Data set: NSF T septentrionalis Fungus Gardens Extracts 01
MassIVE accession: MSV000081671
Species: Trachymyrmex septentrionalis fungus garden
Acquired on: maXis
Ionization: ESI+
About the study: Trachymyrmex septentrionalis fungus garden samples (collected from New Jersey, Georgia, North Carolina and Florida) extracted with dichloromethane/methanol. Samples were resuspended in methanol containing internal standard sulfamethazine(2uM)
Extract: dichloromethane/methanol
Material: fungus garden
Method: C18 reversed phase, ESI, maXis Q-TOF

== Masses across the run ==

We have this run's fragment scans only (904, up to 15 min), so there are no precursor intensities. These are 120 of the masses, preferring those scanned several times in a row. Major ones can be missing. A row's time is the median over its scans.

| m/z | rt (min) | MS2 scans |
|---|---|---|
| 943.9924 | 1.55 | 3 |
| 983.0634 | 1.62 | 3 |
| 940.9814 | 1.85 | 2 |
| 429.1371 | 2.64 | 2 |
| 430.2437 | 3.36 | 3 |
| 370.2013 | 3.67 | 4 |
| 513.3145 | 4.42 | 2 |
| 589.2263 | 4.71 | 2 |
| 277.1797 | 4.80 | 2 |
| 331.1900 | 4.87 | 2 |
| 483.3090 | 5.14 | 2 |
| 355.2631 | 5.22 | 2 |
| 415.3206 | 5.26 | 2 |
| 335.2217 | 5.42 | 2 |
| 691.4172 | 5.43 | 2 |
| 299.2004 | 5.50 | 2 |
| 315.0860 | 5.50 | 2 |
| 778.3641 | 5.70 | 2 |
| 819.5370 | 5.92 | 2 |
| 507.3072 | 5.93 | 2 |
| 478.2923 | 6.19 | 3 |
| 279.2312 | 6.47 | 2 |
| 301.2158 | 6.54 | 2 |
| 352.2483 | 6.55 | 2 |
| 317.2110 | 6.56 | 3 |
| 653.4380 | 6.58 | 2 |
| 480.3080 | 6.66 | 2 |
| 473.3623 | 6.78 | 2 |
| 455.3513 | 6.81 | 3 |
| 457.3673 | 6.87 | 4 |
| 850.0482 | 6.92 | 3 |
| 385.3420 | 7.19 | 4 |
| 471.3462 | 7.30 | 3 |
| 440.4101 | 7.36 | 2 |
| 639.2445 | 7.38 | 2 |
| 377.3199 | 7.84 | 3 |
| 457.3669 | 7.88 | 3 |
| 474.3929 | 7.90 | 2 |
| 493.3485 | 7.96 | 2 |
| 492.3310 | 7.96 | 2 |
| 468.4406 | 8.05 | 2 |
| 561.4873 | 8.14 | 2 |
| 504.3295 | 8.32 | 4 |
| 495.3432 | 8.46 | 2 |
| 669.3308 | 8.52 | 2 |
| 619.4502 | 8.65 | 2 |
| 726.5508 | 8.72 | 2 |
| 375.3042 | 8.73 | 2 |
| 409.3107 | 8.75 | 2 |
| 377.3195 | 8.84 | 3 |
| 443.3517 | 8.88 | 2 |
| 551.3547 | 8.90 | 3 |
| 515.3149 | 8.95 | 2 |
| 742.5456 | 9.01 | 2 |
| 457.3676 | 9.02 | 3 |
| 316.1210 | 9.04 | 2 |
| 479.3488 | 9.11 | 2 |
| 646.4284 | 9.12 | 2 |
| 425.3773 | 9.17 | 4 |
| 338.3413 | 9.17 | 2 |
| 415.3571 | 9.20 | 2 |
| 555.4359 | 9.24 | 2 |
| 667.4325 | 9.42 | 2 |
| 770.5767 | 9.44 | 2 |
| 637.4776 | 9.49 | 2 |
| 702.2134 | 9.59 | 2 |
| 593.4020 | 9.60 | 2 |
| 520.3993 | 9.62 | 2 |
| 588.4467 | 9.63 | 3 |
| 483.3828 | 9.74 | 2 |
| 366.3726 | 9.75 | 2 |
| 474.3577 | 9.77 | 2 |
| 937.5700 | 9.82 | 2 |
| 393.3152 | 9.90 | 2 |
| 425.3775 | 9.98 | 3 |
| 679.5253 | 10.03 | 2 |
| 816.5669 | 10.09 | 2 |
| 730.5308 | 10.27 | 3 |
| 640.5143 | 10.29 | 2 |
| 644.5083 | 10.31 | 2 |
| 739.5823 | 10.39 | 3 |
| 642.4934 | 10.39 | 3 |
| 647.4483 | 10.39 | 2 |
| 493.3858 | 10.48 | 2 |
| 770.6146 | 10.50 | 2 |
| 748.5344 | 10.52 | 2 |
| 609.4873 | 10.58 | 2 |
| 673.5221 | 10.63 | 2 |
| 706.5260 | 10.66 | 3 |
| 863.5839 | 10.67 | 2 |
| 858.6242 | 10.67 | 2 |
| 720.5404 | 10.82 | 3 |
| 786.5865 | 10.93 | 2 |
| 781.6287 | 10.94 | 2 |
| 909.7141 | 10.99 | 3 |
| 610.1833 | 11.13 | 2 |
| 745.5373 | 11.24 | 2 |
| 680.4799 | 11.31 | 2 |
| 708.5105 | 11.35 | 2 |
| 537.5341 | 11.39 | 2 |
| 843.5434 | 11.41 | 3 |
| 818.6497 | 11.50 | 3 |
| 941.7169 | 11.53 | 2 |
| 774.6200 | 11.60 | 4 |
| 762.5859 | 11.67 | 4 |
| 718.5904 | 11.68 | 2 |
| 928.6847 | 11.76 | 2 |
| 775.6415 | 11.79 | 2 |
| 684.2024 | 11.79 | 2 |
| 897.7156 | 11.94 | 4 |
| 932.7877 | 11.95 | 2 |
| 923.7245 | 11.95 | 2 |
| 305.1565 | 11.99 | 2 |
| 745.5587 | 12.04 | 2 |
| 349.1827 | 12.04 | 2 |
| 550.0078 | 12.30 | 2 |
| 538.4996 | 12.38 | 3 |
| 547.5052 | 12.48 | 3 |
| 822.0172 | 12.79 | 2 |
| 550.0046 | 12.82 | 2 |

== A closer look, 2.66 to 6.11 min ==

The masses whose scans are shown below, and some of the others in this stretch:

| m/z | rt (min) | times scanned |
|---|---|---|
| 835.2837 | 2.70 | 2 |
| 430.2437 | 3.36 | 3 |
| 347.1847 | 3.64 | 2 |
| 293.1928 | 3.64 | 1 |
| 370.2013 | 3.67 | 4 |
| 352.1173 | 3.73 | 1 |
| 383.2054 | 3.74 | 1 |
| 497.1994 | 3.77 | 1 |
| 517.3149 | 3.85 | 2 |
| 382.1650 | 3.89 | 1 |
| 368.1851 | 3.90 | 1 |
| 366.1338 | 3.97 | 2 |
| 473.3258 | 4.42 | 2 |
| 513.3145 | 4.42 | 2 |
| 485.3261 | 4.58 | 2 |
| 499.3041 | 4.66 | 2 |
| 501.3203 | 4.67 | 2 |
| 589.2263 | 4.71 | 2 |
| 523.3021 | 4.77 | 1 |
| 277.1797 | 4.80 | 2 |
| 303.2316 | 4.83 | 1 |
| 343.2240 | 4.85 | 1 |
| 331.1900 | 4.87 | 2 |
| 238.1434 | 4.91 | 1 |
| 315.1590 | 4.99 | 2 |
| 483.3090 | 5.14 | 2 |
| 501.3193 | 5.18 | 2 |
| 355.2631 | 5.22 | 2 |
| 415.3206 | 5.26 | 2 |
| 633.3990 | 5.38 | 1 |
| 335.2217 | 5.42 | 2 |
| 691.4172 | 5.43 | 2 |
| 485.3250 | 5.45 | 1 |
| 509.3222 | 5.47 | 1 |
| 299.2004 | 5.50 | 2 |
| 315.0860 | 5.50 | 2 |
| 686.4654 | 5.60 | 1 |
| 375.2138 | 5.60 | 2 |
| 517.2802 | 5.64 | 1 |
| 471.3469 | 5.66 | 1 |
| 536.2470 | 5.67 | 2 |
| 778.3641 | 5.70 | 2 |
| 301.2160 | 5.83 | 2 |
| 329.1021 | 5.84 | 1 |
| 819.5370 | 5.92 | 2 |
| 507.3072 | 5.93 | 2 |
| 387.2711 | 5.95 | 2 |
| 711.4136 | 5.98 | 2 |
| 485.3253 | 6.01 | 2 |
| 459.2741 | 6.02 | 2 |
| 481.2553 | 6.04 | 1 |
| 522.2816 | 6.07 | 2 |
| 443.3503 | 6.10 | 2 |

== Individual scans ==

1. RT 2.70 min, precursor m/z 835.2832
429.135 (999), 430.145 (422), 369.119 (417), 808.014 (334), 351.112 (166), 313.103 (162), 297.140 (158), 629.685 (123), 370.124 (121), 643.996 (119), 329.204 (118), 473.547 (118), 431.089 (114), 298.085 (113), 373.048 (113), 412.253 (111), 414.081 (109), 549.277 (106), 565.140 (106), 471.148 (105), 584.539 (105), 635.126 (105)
Composition C34H52NaO22+; not identified further. A better scan would help confirm this. Estimated probability 0.95.
Peak assignments:
298.085 C17H14O5+•
313.103 C16H18NaO5+
351.112 C10H23O13+
369.119 C17H21O9+
429.135 C17H26NaO11+
549.277 C22H45O15+
565.140 C22H29O17+
635.126 C19H32NaO22+

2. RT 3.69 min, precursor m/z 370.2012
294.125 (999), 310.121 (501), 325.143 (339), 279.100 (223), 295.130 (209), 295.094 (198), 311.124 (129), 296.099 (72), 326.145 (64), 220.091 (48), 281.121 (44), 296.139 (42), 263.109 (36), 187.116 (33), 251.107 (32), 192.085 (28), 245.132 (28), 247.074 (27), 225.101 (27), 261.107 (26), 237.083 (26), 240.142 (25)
Composition C22H28NO4+; not identified further. A better scan would help confirm this. Estimated probability 0.98.
Peak assignments:
294.125 C19H18O3+•
310.121 C19H18O4+•
325.143 C20H21O4+ (loss of C2H7N)

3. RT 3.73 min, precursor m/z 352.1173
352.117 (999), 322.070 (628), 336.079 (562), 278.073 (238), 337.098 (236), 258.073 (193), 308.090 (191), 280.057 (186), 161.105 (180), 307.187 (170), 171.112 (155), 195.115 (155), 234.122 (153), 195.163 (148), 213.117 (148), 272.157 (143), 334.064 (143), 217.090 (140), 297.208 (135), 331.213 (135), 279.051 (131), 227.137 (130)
Best ion formula, uncertain: C20H18NO5+. Some main peaks are unassigned, so the spectrum may be mixed.

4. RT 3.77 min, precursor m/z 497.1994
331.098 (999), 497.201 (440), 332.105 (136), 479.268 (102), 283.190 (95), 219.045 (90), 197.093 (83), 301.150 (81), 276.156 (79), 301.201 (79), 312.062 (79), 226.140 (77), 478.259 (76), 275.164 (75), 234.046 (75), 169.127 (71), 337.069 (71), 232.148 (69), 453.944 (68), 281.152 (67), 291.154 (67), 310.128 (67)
Best ion formula, uncertain: C22H34NaO11+. Estimated probability 0.57.
Peak assignments:
197.093 C12H14NaO+
275.164 C17H23O3+
283.190 C16H27O4+
301.150 C11H25O9+
301.201 C16H29O5+
331.098 C12H20NaO9+
497.201 precursor

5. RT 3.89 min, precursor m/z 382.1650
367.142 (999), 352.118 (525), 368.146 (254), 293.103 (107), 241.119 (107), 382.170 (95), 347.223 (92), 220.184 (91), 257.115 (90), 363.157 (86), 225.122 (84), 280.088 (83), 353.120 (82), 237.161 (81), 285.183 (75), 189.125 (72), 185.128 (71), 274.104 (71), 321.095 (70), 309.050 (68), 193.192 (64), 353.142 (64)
Best ion formula, uncertain: C22H24NO5+. Estimated probability 0.59.
Peak assignments:
352.118 C20H18NO5+ (loss of C2H6)
367.142 C21H21NO5+•

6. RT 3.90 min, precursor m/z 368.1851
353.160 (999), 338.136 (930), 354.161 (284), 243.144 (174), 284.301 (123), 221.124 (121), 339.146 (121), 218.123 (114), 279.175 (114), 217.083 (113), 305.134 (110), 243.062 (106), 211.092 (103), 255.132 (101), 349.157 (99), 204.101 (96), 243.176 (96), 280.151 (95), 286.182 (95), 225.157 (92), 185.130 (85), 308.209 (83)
Composition C22H26NO4+; not identified further.

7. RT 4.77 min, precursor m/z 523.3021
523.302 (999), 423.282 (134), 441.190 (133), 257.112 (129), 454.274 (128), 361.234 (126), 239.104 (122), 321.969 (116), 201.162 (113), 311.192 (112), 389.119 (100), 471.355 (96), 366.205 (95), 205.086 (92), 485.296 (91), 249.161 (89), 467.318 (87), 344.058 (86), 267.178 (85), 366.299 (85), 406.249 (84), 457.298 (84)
Best ion formula, uncertain: C30H44NaO6+.

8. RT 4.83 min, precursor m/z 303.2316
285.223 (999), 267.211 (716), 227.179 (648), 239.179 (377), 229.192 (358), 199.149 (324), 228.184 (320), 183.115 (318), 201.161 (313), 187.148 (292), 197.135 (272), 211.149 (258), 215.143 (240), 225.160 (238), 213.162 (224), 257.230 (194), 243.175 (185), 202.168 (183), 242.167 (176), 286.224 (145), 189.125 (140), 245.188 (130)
Ion C20H31O2+, likely [M+H]+ of C20H30O2; structure open.

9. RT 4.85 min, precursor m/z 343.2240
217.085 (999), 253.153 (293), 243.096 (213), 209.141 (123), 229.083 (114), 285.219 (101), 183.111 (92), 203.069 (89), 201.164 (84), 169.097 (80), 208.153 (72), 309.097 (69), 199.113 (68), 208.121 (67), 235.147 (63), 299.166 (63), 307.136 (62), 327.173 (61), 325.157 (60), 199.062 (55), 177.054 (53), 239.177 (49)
Best ion formula, uncertain: C20H32NaO3+. Another ion of the same compound would help confirm this.

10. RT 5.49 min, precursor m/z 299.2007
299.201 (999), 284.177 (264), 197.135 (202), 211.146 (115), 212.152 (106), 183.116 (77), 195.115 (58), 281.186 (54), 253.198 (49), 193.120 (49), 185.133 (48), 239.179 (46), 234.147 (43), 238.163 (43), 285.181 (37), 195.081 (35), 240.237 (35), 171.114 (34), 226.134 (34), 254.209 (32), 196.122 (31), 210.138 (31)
Composition C20H27O2+; not identified further.

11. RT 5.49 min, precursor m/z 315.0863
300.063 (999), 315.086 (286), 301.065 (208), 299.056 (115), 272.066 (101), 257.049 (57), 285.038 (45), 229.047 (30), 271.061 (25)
Ion C17H15O6+, likely [M+H]+ of C17H14O6; structure open. A better scan would help confirm this. Estimated probability 0.84.
Peak assignments:
285.038 C15H9O6+ (loss of C2H6)
300.063 C16H12O6+•
315.086 precursor

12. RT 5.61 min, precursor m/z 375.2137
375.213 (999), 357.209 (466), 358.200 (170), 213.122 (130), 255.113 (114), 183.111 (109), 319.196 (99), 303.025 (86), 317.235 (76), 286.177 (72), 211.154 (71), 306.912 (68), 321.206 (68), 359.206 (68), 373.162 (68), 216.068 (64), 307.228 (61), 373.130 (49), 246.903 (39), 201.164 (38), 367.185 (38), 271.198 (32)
Ion C20H32NaO5+, likely [M+Na]+ of C20H32O5; structure open.

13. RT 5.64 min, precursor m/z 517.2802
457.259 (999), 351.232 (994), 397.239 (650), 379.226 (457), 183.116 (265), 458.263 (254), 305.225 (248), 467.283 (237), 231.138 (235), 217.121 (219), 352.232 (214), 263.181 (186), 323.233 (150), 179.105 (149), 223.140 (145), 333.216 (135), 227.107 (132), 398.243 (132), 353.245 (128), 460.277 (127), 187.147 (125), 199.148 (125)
Best ion formula, uncertain: C29H41O8+. A better scan would help confirm this. Estimated probability 0.89.
Peak assignments:
183.116 C14H15+
199.148 C15H19+
217.121 C14H17O2+
227.107 C15H15O2+
231.138 C15H19O2+
305.225 C23H29+
351.232 C24H31O2+
379.226 C25H31O3+
457.259 C27H37O6+ (loss of C2H4O2)

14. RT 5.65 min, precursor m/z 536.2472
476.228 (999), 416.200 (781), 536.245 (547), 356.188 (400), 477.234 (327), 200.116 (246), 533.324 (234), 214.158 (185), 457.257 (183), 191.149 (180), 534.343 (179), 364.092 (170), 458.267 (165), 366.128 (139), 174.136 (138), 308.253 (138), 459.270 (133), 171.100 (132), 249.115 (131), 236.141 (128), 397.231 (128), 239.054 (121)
Best ion formula, uncertain: C25H39NNaO10+. A better scan would help confirm this. Estimated probability 0.78.
Peak assignments:
171.100 C7H16NaO3+
200.116 C12H17NaO+•
214.158 C15H20N+
236.141 C15H19NNa+
239.054 C11H11O6+
249.115 C17H15NO+•
366.128 C16H23NaO8+•
476.228 C25H34NO8+
536.245 precursor

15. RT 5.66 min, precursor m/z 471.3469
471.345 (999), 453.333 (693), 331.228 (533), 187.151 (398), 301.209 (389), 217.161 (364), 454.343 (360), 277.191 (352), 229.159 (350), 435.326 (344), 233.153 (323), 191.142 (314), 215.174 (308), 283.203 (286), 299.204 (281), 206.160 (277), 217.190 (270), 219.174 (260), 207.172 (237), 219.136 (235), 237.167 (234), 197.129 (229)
Composition C30H47O4+; not identified further. Some main peaks are unassigned, so the spectrum may be mixed.

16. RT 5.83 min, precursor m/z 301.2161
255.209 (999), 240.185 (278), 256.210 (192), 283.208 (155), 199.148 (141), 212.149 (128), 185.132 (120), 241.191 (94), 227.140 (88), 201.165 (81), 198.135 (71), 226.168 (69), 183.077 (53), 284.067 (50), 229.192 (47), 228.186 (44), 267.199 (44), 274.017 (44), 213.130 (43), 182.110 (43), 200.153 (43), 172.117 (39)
Composition C20H29O2+; not identified further. A better scan would help confirm this.

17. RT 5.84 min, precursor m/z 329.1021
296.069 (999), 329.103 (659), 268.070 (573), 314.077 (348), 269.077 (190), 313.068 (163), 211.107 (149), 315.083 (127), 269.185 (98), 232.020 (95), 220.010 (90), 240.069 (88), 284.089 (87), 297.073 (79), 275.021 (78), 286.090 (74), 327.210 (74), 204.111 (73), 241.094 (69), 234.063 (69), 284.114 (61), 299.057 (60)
Ion C18H17O6+, likely [M+H]+ of C18H16O6; structure open. Estimated probability 0.80.
Peak assignments:
296.069 C17H12O5+•
314.077 C17H14O6+•
329.103 precursor
Structure candidates for C18H16O6 [M+H]+, most likely first:
Alnustin, COc1cc2oc(-c3ccccc3)c(OC)c(=O)c2c(O)c1OC, p=13%
2'-Hydroxy-7,3',4'-trimethoxyisoflavone, COc1ccc2c(=O)c(-c3ccc(OC)c(OC)c3O)coc2c1, p=4%
none of these, p=83%

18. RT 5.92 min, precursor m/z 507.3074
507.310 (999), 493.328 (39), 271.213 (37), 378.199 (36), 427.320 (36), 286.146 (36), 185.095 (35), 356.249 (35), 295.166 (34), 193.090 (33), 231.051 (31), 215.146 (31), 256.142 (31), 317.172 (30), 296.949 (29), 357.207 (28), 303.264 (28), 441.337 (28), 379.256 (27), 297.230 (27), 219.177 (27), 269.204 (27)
Composition C30H44NaO5+; not identified further. Another ion of the same compound would help confirm this.

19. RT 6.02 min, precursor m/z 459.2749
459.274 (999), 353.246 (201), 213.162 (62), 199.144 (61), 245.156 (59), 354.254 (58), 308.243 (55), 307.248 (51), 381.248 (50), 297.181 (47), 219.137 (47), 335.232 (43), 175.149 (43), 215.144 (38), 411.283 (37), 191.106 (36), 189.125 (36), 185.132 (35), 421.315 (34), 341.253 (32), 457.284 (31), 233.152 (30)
Best ion formula, uncertain: C27H39O6+. A better scan would help confirm this.

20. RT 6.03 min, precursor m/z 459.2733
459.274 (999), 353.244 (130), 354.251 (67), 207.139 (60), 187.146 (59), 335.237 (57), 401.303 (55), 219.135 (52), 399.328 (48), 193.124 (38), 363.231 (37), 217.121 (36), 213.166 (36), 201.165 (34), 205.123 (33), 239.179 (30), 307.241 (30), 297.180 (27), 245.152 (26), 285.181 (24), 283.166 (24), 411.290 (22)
Best ion formula, uncertain: C27H39O6+. A better scan would help confirm this.

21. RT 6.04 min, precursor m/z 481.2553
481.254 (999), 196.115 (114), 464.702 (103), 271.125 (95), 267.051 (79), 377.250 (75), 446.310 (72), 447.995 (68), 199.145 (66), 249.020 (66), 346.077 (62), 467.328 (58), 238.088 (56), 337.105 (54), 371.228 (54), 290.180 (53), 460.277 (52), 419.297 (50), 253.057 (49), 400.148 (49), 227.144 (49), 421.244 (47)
Best ion formula, uncertain: C27H38NaO6+. Another ion of the same compound would help confirm this.

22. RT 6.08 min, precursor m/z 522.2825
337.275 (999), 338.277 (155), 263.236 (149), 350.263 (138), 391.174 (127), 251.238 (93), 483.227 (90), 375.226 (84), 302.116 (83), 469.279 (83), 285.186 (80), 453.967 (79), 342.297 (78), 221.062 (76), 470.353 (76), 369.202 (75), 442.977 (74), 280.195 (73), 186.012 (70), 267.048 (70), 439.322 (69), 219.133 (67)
Tentatively the lipid LPS 18:2 (C24H44NO9P, [M+H]+). Estimated probability 0.57.
Peak assignments:
263.236 C18H31O+
302.116 C13H21NO5P+
337.275 C21H37O3+
369.202 C16H34O7P+
391.174 C17H30NO7P+•

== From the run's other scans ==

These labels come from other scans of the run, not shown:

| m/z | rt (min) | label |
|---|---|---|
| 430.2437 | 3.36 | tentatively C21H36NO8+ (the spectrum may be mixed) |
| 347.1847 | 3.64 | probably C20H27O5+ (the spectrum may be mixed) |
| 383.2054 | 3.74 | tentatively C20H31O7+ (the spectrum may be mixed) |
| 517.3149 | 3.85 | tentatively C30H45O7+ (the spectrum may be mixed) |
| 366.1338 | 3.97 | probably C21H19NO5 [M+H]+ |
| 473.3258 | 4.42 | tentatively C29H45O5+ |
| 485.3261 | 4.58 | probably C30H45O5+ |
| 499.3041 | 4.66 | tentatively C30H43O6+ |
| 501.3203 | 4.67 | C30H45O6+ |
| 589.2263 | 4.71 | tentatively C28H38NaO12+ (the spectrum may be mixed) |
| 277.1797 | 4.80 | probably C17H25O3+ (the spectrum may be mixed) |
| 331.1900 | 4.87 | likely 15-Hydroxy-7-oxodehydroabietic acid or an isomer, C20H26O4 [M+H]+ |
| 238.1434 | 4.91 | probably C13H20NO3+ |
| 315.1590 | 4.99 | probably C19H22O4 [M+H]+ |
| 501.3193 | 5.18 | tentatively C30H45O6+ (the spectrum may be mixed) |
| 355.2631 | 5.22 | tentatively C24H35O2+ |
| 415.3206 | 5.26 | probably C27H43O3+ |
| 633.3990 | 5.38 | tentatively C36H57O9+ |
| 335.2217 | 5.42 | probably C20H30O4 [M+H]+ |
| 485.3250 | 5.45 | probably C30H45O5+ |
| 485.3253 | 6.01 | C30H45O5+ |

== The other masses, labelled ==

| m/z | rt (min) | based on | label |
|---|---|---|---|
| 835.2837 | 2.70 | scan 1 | probably C34H52NaO22+ |
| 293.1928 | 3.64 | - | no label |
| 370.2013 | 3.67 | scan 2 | probably C22H28NO4+ |
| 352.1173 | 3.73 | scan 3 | tentatively C20H18NO5+ (the spectrum may be mixed) |
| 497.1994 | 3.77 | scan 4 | tentatively C22H34NaO11+ |
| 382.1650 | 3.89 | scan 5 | tentatively C22H24NO5+ |
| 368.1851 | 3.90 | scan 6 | probably C22H26NO4+ |
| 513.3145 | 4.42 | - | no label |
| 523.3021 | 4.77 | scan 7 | tentatively C30H44NaO6+ |
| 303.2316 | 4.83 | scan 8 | probably C20H30O2 [M+H]+ |
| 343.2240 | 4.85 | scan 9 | tentatively C20H32NaO3+ |
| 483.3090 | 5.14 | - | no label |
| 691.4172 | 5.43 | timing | probably [2M+Na]+ of the molecule that gives 335.2217 (C20H30O4) |
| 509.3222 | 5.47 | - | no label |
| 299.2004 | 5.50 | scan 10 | probably C20H27O2+ |
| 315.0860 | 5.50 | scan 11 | probably C17H14O6 [M+H]+ |
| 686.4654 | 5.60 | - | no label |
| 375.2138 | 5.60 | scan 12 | probably C20H32O5 [M+Na]+ |
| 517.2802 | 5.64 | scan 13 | tentatively C29H41O8+ |
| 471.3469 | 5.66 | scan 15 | probably C30H47O4+ (the spectrum may be mixed) |
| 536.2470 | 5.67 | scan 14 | tentatively C25H39NNaO10+ |
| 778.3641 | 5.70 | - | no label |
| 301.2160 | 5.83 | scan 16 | probably C20H29O2+ |
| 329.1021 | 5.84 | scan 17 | probably C18H16O6 [M+H]+ |
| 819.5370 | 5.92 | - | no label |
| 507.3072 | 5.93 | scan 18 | probably C30H44NaO5+ |
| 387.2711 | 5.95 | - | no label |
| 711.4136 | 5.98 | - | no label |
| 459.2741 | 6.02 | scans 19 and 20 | tentatively C27H39O6+ |
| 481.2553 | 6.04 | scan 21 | tentatively C27H38NaO6+ |
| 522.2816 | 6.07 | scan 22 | tentatively LPS 18:2, C24H44NO9P [M+H]+ |
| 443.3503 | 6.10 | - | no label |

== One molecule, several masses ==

- At 5.42 min, 2 masses probably come from one molecule, C20H30O4: 335.2217 [M+H]+ and 691.4172 [2M+Na]+.